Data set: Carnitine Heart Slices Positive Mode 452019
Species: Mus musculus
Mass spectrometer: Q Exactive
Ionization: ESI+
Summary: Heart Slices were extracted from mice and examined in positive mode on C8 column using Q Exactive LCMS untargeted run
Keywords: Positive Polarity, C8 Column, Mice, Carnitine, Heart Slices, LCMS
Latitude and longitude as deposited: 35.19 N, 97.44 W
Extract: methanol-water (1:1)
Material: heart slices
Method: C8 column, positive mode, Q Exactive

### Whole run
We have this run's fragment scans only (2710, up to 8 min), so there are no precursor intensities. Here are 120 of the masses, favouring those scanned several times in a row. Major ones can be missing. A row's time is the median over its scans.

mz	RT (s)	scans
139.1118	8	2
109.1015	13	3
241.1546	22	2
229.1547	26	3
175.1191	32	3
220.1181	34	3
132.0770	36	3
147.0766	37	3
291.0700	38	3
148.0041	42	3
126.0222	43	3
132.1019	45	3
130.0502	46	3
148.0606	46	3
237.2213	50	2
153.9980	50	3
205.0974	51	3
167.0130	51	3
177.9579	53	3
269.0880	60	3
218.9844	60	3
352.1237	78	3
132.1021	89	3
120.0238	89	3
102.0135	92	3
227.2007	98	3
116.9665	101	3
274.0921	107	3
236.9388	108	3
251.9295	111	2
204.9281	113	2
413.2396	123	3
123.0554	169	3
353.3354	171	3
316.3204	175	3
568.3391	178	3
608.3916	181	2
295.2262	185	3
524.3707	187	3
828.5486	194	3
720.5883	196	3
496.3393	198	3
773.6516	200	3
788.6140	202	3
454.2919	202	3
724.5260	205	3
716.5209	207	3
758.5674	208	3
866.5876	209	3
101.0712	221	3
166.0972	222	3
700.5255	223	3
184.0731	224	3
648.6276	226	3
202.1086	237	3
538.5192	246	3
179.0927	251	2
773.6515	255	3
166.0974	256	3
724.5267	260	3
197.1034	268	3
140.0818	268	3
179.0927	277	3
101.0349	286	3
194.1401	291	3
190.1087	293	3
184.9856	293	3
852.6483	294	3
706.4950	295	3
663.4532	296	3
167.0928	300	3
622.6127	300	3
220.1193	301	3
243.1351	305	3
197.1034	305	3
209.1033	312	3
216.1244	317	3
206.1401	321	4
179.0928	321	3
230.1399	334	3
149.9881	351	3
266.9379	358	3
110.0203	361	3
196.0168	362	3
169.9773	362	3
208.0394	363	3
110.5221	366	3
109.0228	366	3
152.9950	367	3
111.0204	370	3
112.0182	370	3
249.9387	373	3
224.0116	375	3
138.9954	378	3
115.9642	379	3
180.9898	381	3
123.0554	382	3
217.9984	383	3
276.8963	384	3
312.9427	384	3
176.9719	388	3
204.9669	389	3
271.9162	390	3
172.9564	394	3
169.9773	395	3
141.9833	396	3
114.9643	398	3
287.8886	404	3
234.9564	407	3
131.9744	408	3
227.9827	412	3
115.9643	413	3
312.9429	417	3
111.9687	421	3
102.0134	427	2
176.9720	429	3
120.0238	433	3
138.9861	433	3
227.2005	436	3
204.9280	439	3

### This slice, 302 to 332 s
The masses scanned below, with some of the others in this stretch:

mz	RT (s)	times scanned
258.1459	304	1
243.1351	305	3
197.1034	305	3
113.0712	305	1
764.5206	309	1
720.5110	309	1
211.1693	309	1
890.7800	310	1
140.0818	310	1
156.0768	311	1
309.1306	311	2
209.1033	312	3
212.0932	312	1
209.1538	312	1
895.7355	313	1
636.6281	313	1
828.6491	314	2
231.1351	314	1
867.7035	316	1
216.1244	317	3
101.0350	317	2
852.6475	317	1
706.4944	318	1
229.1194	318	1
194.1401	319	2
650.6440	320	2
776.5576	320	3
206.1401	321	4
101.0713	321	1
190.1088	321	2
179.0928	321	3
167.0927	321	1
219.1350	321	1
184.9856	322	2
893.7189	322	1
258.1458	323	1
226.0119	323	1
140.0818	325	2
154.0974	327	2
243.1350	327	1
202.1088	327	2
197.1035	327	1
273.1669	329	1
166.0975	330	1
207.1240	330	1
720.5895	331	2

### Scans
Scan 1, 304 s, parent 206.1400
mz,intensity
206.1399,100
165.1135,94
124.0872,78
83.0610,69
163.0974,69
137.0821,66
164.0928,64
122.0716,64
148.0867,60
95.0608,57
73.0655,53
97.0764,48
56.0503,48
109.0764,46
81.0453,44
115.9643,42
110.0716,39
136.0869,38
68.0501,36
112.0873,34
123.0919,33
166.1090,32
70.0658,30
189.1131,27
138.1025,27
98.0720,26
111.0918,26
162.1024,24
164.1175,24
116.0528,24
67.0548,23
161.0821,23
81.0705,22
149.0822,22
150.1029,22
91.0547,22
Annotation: The ion is C10H16N5+. A better scan would help confirm this.
Assigned peaks: 206.1399 C10H16N5+ precursor; 189.1131 C10H13N4+ loss of NH3; 166.1090 C7H12N5+ loss of C3H4; 165.1135 C8H13N4+ loss of C2H3N; 164.0928 C7H10N5+ loss of C3H6; 163.0974 C8H11N4+ loss of C2H5N; 162.1024 C9H12N3+ loss of CH4N2; 161.0821 C8H9N4+ loss of C2H7N; 150.1029 C8H12N3+ loss of C2H4N2; 149.0822 C7H9N4+ loss of C3H7N; 148.0867 C8H10N3+ loss of C2H6N2; 138.1025 C7H12N3+ loss of C3H4N2; 137.0821 C6H9N4+ loss of C4H7N; 136.0869 C7H10N3+ loss of C3H6N2; 124.0872 C6H10N3+ loss of C4H6N2; 123.0919 C7H11N2+ loss of C3H5N3; 122.0716 C6H8N3+ loss of C4H8N2; 112.0873 C5H10N3+ loss of C5H6N2; 111.0918 C6H11N2+ loss of C4H5N3; 110.0716 C5H8N3+ loss of C5H8N2; 109.0764 C6H9N2+ loss of C4H7N3; 98.0720 C4H8N3+; 97.0764 C5H9N2+; 95.0608 C5H7N2+; 91.0547 C7H7+; 83.0610 C4H7N2+; 81.0705 C6H9+; 81.0453 C4H5N2+; 70.0658 C4H8N+; 68.0501 C4H6N+; 67.0548 C5H7+; 56.0503 C3H6N+

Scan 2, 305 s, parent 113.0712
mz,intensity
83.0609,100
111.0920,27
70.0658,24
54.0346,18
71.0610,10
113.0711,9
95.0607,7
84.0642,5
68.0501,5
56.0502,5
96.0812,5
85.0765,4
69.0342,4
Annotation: Ion C5H9N2O+, likely [M+H]+ of C5H8N2O; structure open.
Chance of each structure for C5H8N2O [M+H]+: 0.05 2H-pyrimidin-1-ylmethanol, OCN1C=CC=NC1; 0.05 3-(2-oxoethylamino)propanenitrile, N#CCCNCC=O; 0.90 something else
Assigned peaks: 113.0711 C5H9N2O+ precursor; 95.0607 C5H7N2+ loss of H2O; 85.0765 C4H9N2+ loss of CO; 83.0609 C4H7N2+ loss of CH2O; 71.0610 C3H7N2+ loss of C2H2O; 70.0658 C4H8N+ loss of HNCO; 69.0342 C4H5O+ loss of CH4N2; 68.0501 C4H6N+ loss of CH3NO; 56.0502 C3H6N+ loss of C2H3NO; 54.0346 C3H4N+ loss of C2H5NO

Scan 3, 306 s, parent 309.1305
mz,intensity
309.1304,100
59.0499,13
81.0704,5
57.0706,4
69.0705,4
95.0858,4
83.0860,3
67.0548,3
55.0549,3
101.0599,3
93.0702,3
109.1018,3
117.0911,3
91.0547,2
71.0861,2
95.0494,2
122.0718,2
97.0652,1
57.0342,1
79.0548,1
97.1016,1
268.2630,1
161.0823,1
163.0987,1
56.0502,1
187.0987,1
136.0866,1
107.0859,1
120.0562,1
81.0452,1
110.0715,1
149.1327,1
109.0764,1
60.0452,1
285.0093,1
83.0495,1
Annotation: Ion formula probably C14H22NaO6+. This ion alone may not settle the call.
Assigned peaks: 309.1304 C14H22NaO6+ precursor; 161.0823 C7H13O4+; 149.1327 C11H17+; 117.0911 C6H13O2+; 109.1018 C8H13+; 107.0859 C8H11+; 101.0599 C5H9O2+; 97.1016 C7H13+; 97.0652 C6H9O+; 95.0858 C7H11+; 95.0494 C6H7O+; 93.0702 C7H9+; 91.0547 C7H7+; 83.0860 C6H11+; 83.0495 C5H7O+; 81.0704 C6H9+; 79.0548 C6H7+; 71.0861 C5H11+; 69.0705 C5H9+; 67.0548 C5H7+; 59.0499 C3H7O+; 57.0706 C4H9+; 57.0342 C3H5O+; 55.0549 C4H7+

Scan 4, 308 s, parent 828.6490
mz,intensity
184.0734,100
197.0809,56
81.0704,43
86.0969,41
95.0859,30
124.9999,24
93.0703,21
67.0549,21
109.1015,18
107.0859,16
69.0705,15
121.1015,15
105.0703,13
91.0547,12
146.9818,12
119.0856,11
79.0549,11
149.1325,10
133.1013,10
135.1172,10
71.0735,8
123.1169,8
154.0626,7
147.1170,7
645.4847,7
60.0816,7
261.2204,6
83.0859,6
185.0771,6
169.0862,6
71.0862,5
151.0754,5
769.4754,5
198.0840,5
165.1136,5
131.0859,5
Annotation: Ion formula probably C47H91NO8P+. A better scan would help confirm this.
Assigned peaks: 645.4847 C36H70O7P+; 197.0809 C10H13O4+; 184.0734 C5H15NO4P+; 169.0862 C9H13O3+; 165.1136 C7H17O4+; 154.0626 C4H13NO3P+; 151.0754 C9H11O2+; 149.1325 C11H17+; 147.1170 C11H15+; 135.1172 C10H15+; 133.1013 C10H13+; 131.0859 C10H11+; 124.9999 C2H6O4P+; 123.1169 C9H15+; 121.1015 C9H13+; 119.0856 C9H11+; 109.1015 C8H13+; 107.0859 C8H11+; 105.0703 C8H9+; 95.0859 C7H11+; 93.0703 C7H9+; 91.0547 C7H7+; 86.0969 C5H12N+; 83.0859 C6H11+; 81.0704 C6H9+; 79.0549 C6H7+; 71.0862 C5H11+; 69.0705 C5H9+; 67.0549 C5H7+; 60.0816 C3H10N+

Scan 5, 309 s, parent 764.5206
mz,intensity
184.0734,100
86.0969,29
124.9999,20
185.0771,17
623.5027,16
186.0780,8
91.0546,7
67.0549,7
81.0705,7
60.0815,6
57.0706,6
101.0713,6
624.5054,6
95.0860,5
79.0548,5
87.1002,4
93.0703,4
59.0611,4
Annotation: Ion formula probably C43H75NO8P+.
Assigned peaks: 184.0734 C5H15NO4P+; 124.9999 C2H6O4P+; 95.0860 C7H11+; 93.0703 C7H9+; 91.0546 C7H7+; 86.0969 C5H12N+; 81.0705 C6H9+; 79.0548 C6H7+; 67.0549 C5H7+; 60.0815 C3H10N+; 57.0706 C4H9+

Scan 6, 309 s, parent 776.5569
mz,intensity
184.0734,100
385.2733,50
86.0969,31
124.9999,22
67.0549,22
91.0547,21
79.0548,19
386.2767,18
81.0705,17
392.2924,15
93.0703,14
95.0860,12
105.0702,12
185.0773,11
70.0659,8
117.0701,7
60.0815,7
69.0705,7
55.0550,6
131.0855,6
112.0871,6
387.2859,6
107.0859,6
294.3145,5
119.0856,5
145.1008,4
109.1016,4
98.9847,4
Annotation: Ion formula probably C45H79NO7P+.
Assigned peaks: 392.2924 C20H43NO4P+; 184.0734 C5H15NO4P+; 145.1008 C11H13+; 131.0855 C10H11+; 124.9999 C2H6O4P+; 119.0856 C9H11+; 117.0701 C9H9+; 109.1016 C8H13+; 107.0859 C8H11+; 105.0702 C8H9+; 98.9847 H4O4P+; 95.0860 C7H11+; 93.0703 C7H9+; 91.0547 C7H7+; 86.0969 C5H12N+; 81.0705 C6H9+; 79.0548 C6H7+; 70.0659 C4H8N+; 69.0705 C5H9+; 67.0549 C5H7+; 60.0815 C3H10N+; 55.0550 C4H7+

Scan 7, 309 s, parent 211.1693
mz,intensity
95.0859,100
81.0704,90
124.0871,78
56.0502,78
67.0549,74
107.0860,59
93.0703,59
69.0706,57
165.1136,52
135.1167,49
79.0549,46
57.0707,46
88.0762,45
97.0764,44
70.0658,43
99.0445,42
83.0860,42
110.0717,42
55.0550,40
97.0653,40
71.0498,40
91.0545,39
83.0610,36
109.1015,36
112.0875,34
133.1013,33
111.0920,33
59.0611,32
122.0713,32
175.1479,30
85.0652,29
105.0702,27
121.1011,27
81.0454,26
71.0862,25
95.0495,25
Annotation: Mass differences fit 2 H2O to 175.1479. Fragments with one fitting formula: 135.1167 C10H15+, 121.1011 C9H13+, 109.1015 C8H13+, 107.0860 C8H11+, 99.0445 C5H7O2+, 97.0653 C6H9O+, 95.0859 C7H11+, 95.0495 C6H7O+, 93.0703 C7H9+, 85.0652 C5H9O+, 83.0860 C6H11+, 81.0704 C6H9+, 79.0549 C6H7+, 71.0862 C5H11+, 71.0498 C4H7O+, 69.0706 C5H9+, 67.0549 C5H7+, 57.0707 C4H9+, 55.0550 C4H7+.

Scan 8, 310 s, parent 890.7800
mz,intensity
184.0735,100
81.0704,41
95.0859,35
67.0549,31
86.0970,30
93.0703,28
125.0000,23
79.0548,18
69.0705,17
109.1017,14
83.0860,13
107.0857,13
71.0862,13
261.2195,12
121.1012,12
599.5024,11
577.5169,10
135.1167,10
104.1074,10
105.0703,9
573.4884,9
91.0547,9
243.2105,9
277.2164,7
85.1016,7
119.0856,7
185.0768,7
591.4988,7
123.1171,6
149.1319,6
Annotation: Fragments with one fitting formula: 135.1167 C10H15+, 123.1171 C9H15+, 121.1012 C9H13+, 119.0856 C9H11+, 109.1017 C8H13+, 107.0857 C8H11+, 105.0703 C8H9+, 104.1074 C5H14NO+, 95.0859 C7H11+, 93.0703 C7H9+, 91.0547 C7H7+, 86.0970 C5H12N+, 85.1016 C6H13+, 83.0860 C6H11+, 81.0704 C6H9+, 79.0548 C6H7+, 71.0862 C5H11+, 69.0705 C5H9+, 67.0549 C5H7+.

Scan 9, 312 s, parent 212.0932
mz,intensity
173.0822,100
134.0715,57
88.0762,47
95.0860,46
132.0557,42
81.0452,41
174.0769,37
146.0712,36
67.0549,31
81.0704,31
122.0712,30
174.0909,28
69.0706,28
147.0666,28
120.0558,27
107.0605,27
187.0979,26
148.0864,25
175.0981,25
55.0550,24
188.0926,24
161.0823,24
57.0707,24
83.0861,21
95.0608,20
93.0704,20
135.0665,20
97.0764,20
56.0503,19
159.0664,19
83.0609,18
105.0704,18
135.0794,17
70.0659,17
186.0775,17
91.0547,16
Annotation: Fragments with one fitting formula: 134.0715 C7H8N3+, 132.0557 C7H6N3+, 122.0712 C6H8N3+, 120.0558 C6H6N3+, 107.0605 C6H7N2+, 105.0704 C8H9+, 95.0860 C7H11+, 93.0704 C7H9+, 91.0547 C7H7+, 88.0762 C4H10NO+, 83.0861 C6H11+, 81.0704 C6H9+, 70.0659 C4H8N+, 69.0706 C5H9+, 67.0549 C5H7+, 57.0707 C4H9+, 56.0503 C3H6N+, 55.0550 C4H7+. Often a marker: 91.0547 (benzyl or tropylium), 70.0659 (proline immonium); isomers are possible.

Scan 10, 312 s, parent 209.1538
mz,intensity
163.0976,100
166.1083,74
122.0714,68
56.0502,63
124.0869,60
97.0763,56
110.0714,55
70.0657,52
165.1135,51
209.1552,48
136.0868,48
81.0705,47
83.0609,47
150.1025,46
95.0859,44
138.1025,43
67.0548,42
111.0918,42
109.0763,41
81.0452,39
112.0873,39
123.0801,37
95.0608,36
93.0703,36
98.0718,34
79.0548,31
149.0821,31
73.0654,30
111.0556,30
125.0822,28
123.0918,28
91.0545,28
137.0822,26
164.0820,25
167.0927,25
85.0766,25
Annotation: Fragments with one fitting formula: 150.1025 C8H12N3+, 138.1025 C7H12N3+, 136.0868 C7H10N3+, 95.0859 C7H11+, 93.0703 C7H9+, 91.0545 C7H7+, 81.0705 C6H9+, 79.0548 C6H7+, 73.0654 C4H9O+, 67.0548 C5H7+. Often a marker: 91.0545 (benzyl or tropylium); isomers are possible.

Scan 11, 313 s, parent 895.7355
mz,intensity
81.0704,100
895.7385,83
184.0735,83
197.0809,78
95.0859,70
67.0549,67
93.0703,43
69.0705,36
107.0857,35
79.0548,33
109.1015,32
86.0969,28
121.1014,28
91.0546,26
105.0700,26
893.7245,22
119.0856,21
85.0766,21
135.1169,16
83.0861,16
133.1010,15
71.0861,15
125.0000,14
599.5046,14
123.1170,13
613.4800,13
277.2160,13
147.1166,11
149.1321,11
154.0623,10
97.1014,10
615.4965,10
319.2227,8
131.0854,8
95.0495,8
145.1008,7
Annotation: Fragments with one fitting formula: 147.1166 C11H15+, 135.1169 C10H15+, 133.1010 C10H13+, 131.0854 C10H11+, 123.1170 C9H15+, 121.1014 C9H13+, 119.0856 C9H11+, 109.1015 C8H13+, 107.0857 C8H11+, 105.0700 C8H9+, 97.1014 C7H13+, 95.0859 C7H11+, 95.0495 C6H7O+, 93.0703 C7H9+, 91.0546 C7H7+, 86.0969 C5H12N+, 85.0766 C4H9N2+, 83.0861 C6H11+, 81.0704 C6H9+, 79.0548 C6H7+, 71.0861 C5H11+, 69.0705 C5H9+, 67.0549 C5H7+. Often a marker: 91.0546 (benzyl or tropylium); isomers are possible.

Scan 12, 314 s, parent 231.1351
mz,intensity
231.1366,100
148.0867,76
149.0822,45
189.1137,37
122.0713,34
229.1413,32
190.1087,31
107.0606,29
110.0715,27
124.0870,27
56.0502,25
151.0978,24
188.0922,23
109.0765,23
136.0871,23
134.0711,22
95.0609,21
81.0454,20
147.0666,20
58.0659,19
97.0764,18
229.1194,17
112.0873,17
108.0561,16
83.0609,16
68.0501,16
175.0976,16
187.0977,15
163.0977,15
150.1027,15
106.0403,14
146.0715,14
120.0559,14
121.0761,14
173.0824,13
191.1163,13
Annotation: Ion formula probably C11H15N6+. This ion alone may not settle the call.
Assigned peaks: 231.1366 C11H15N6+ precursor; 191.1163 C9H13N5+•; 190.1087 C9H12N5+ loss of C2H3N; 189.1137 C10H13N4+ loss of CH2N2; 187.0977 C10H11N4+ loss of CH4N2; 175.0976 C9H11N4+ loss of C2H4N2; 173.0824 C9H9N4+ loss of C2H6N2; 163.0977 C8H11N4+ loss of C3H4N2; 151.0978 C7H11N4+ loss of C4H4N2; 150.1027 C8H12N3+ loss of C3H3N3; 149.0822 C7H9N4+ loss of C4H6N2; 148.0867 C8H10N3+ loss of C3H5N3; 147.0666 C7H7N4+ loss of C4H8N2; 146.0715 C8H8N3+ loss of C3H7N3; 136.0871 C7H10N3+ loss of C4H5N3; 134.0711 C7H8N3+ loss of C4H7N3; 124.0870 C6H10N3+; 122.0713 C6H8N3+; 121.0761 C7H9N2+; 120.0559 C6H6N3+; 112.0873 C5H10N3+; 110.0715 C5H8N3+; 109.0765 C6H9N2+; 108.0561 C5H6N3+; 107.0606 C6H7N2+; 106.0403 C5H4N3+; 97.0764 C5H9N2+; 95.0609 C5H7N2+; 83.0609 C4H7N2+; 81.0454 C4H5N2+; 68.0501 C4H6N+; 58.0659 C3H8N+; 56.0502 C3H6N+

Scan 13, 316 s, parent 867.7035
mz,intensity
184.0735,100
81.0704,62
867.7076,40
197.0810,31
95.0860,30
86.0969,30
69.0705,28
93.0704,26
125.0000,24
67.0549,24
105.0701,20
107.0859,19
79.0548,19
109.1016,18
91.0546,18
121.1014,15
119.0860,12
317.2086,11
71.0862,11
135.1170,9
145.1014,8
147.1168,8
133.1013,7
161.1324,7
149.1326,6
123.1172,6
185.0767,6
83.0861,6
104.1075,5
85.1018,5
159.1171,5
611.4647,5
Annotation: Fragments with one fitting formula: 161.1324 C12H17+, 159.1171 C12H15+, 149.1326 C11H17+, 147.1168 C11H15+, 145.1014 C11H13+, 135.1170 C10H15+, 133.1013 C10H13+, 123.1172 C9H15+, 121.1014 C9H13+, 119.0860 C9H11+, 109.1016 C8H13+, 107.0859 C8H11+, 105.0701 C8H9+, 104.1075 C5H14NO+, 95.0860 C7H11+, 93.0704 C7H9+, 91.0546 C7H7+, 86.0969 C5H12N+, 85.1018 C6H13+, 83.0861 C6H11+, 81.0704 C6H9+, 79.0548 C6H7+, 71.0862 C5H11+, 69.0705 C5H9+, 67.0549 C5H7+. Often a marker: 91.0546 (benzyl or tropylium); isomers are possible.

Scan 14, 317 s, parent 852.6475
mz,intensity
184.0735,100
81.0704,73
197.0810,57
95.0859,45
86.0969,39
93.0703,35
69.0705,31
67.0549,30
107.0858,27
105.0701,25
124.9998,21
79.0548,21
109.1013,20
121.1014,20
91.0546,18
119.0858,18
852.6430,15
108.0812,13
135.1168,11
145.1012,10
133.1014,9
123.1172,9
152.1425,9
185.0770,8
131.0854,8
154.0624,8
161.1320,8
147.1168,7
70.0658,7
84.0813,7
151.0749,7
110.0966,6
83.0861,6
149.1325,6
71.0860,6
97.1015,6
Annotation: Level 4: C49H91NO8P+.
Assigned peaks: 852.6430 C49H91NO8P+ precursor; 197.0810 C10H13O4+; 184.0735 C5H15NO4P+; 161.1320 C12H17+; 154.0624 C4H13NO3P+; 151.0749 C9H11O2+; 149.1325 C11H17+; 147.1168 C11H15+; 145.1012 C11H13+; 135.1168 C10H15+; 133.1014 C10H13+; 131.0854 C10H11+; 124.9998 C2H6O4P+; 123.1172 C9H15+; 121.1014 C9H13+; 119.0858 C9H11+; 110.0966 C7H12N+; 109.1013 C8H13+; 108.0812 C7H10N+; 107.0858 C8H11+; 105.0701 C8H9+; 97.1015 C7H13+; 95.0859 C7H11+; 93.0703 C7H9+; 91.0546 C7H7+; 86.0969 C5H12N+; 84.0813 C5H10N+; 83.0861 C6H11+; 81.0704 C6H9+; 79.0548 C6H7+; 71.0860 C5H11+; 70.0658 C4H8N+; 69.0705 C5H9+; 67.0549 C5H7+

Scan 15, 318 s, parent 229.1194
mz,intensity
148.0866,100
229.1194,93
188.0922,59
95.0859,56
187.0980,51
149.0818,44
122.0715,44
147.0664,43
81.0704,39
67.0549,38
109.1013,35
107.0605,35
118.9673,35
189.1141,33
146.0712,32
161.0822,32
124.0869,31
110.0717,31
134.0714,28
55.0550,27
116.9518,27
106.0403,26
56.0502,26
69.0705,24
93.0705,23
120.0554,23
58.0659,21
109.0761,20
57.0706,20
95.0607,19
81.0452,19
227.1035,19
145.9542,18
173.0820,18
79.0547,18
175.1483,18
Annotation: The ion is C13H18NaO2+. This ion alone may not settle the call.

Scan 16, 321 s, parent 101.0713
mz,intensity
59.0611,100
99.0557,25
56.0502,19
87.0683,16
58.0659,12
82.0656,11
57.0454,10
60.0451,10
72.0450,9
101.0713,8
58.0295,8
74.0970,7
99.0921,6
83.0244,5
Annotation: Ion C4H9N2O+, likely [M+H]+ of C4H8N2O; structure open.
Assigned peaks: 101.0713 C4H9N2O+ precursor; 72.0450 C3H6NO+ loss of CH3N; 60.0451 C2H6NO+ loss of C2H3N; 59.0611 C2H7N2+ loss of C2H2O; 58.0659 C3H8N+ loss of HNCO; 58.0295 C2H4NO+ loss of C2H5N; 57.0454 C2H5N2+ loss of C2H4O; 56.0502 C3H6N+ loss of CH3NO

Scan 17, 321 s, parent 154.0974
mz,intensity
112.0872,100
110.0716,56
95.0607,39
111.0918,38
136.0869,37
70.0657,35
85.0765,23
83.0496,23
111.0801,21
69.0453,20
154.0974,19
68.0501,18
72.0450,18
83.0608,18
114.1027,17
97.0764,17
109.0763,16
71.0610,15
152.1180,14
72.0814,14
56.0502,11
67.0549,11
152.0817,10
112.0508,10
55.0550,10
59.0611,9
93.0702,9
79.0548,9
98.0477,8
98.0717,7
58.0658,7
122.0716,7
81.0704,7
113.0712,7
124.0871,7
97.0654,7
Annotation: Tentatively N-Acetylhistamine, CC(=O)NCCc1c[nH]cn1 (C7H11N3O, [M+H]+).
Chance of each structure for C7H11N3O [M+H]+: 0.58 N-Acetylhistamine, CC(=O)NCCc1c[nH]cn1; 0.42 something else
Assigned peaks: 154.0974 C7H12N3O+ precursor; 136.0869 C7H10N3+ loss of H2O; 124.0871 C6H10N3+ loss of CH2O; 122.0716 C6H8N3+ loss of CH4O; 113.0712 C5H9N2O+ loss of C2H3N; 112.0872 C5H10N3+ loss of C2H2O; 112.0508 C4H6N3O+ loss of C3H6; 111.0918 C6H11N2+ loss of HNCO; 110.0716 C5H8N3+ loss of C2H4O; 109.0763 C6H9N2+ loss of CH3NO; 98.0717 C4H8N3+ loss of C3H4O; 97.0764 C5H9N2+ loss of C2H3NO; 95.0607 C5H7N2+ loss of C2H5NO; 85.0765 C4H9N2+ loss of C3H3NO; 83.0608 C4H7N2+ loss of C3H5NO; 83.0496 C5H7O+ loss of C2H5N3; 81.0704 C6H9+ loss of CH3N3O; 79.0548 C6H7+ loss of CH5N3O; 72.0814 C4H10N+ loss of C3H2N2O; 72.0450 C3H6NO+ loss of C4H6N2; 71.0610 C3H7N2+ loss of C4H5NO; 70.0657 C4H8N+ loss of C3H4N2O; 69.0453 C3H5N2+ loss of C4H7NO; 68.0501 C4H6N+ loss of C3H6N2O; 67.0549 C5H7+ loss of C2H5N3O; 59.0611 C2H7N2+ loss of C5H5NO; 58.0658 C3H8N+ loss of C4H4N2O; 56.0502 C3H6N+ loss of C4H6N2O; 55.0550 C4H7+ loss of C3H5N3O

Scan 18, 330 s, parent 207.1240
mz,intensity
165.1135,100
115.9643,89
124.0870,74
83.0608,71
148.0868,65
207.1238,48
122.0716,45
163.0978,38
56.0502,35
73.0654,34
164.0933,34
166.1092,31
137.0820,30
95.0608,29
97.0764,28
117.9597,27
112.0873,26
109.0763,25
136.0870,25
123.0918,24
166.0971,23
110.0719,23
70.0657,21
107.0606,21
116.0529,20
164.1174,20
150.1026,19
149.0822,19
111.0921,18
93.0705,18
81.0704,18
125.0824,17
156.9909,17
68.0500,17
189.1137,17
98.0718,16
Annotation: Ion C10H15N4O+, likely [M+H]+ of C10H14N4O; structure open.
Assigned peaks: 207.1238 C10H15N4O+ precursor; 189.1137 C10H13N4+ loss of H2O; 166.0971 C8H12N3O+ loss of C2H3N; 165.1135 C8H13N4+ loss of C2H2O; 163.0978 C8H11N4+ loss of C2H4O; 150.1026 C8H12N3+ loss of C2H3NO; 149.0822 C7H9N4+ loss of C3H6O; 148.0868 C8H10N3+ loss of C2H5NO; 137.0820 C6H9N4+ loss of C4H6O; 136.0870 C7H10N3+ loss of C3H5NO; 125.0824 C5H9N4+ loss of C5H6O; 124.0870 C6H10N3+ loss of C4H5NO; 123.0918 C7H11N2+ loss of C3H4N2O; 122.0716 C6H8N3+ loss of C4H7NO; 112.0873 C5H10N3+ loss of C5H5NO; 111.0921 C6H11N2+ loss of C4H4N2O; 110.0719 C5H8N3+ loss of C5H7NO; 109.0763 C6H9N2+ loss of C4H6N2O; 107.0606 C6H7N2+; 98.0718 C4H8N3+; 97.0764 C5H9N2+; 95.0608 C5H7N2+; 93.0705 C7H9+; 83.0608 C4H7N2+; 81.0704 C6H9+; 73.0654 C4H9O+; 70.0657 C4H8N+; 68.0500 C4H6N+; 56.0502 C3H6N+

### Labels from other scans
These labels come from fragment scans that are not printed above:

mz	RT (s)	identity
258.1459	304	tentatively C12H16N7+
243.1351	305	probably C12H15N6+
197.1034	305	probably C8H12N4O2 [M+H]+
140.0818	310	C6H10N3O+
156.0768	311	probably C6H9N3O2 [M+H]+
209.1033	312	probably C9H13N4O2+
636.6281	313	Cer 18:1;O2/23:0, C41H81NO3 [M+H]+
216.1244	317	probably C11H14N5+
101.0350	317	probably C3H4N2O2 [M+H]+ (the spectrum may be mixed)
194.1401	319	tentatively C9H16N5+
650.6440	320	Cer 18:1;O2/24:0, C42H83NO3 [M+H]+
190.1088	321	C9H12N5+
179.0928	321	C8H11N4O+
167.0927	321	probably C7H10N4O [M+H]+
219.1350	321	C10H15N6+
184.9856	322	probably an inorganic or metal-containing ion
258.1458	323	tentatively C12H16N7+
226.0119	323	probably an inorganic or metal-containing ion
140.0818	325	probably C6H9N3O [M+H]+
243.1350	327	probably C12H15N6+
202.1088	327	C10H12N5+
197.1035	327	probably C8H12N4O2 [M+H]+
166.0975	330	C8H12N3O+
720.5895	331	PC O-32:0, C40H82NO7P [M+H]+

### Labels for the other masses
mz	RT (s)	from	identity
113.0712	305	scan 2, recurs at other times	probably C5H8N2O [M+H]+ (perhaps background, or a peak's tail)
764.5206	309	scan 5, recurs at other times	tentatively C43H75NO8P+ (perhaps background, or a peak's tail)
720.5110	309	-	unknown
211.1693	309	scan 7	unknown
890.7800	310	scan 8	unknown
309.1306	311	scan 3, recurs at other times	tentatively C14H22NaO6+ (perhaps background, or a peak's tail)
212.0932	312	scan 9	unknown
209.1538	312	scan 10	unknown
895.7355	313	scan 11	unknown
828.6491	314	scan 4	tentatively C47H91NO8P+
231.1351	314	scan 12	tentatively C11H15N6+
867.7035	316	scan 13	unknown
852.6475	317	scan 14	C49H91NO8P+
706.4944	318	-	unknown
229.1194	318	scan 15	probably C13H18NaO2+
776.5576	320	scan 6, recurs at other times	tentatively C45H79NO7P+ (perhaps background, or a peak's tail)
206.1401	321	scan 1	probably C10H16N5+
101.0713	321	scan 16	probably C4H8N2O [M+H]+
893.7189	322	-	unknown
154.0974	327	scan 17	tentatively N-Acetylhistamine, C7H11N3O [M+H]+
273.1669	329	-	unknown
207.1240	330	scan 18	probably C10H14N4O [M+H]+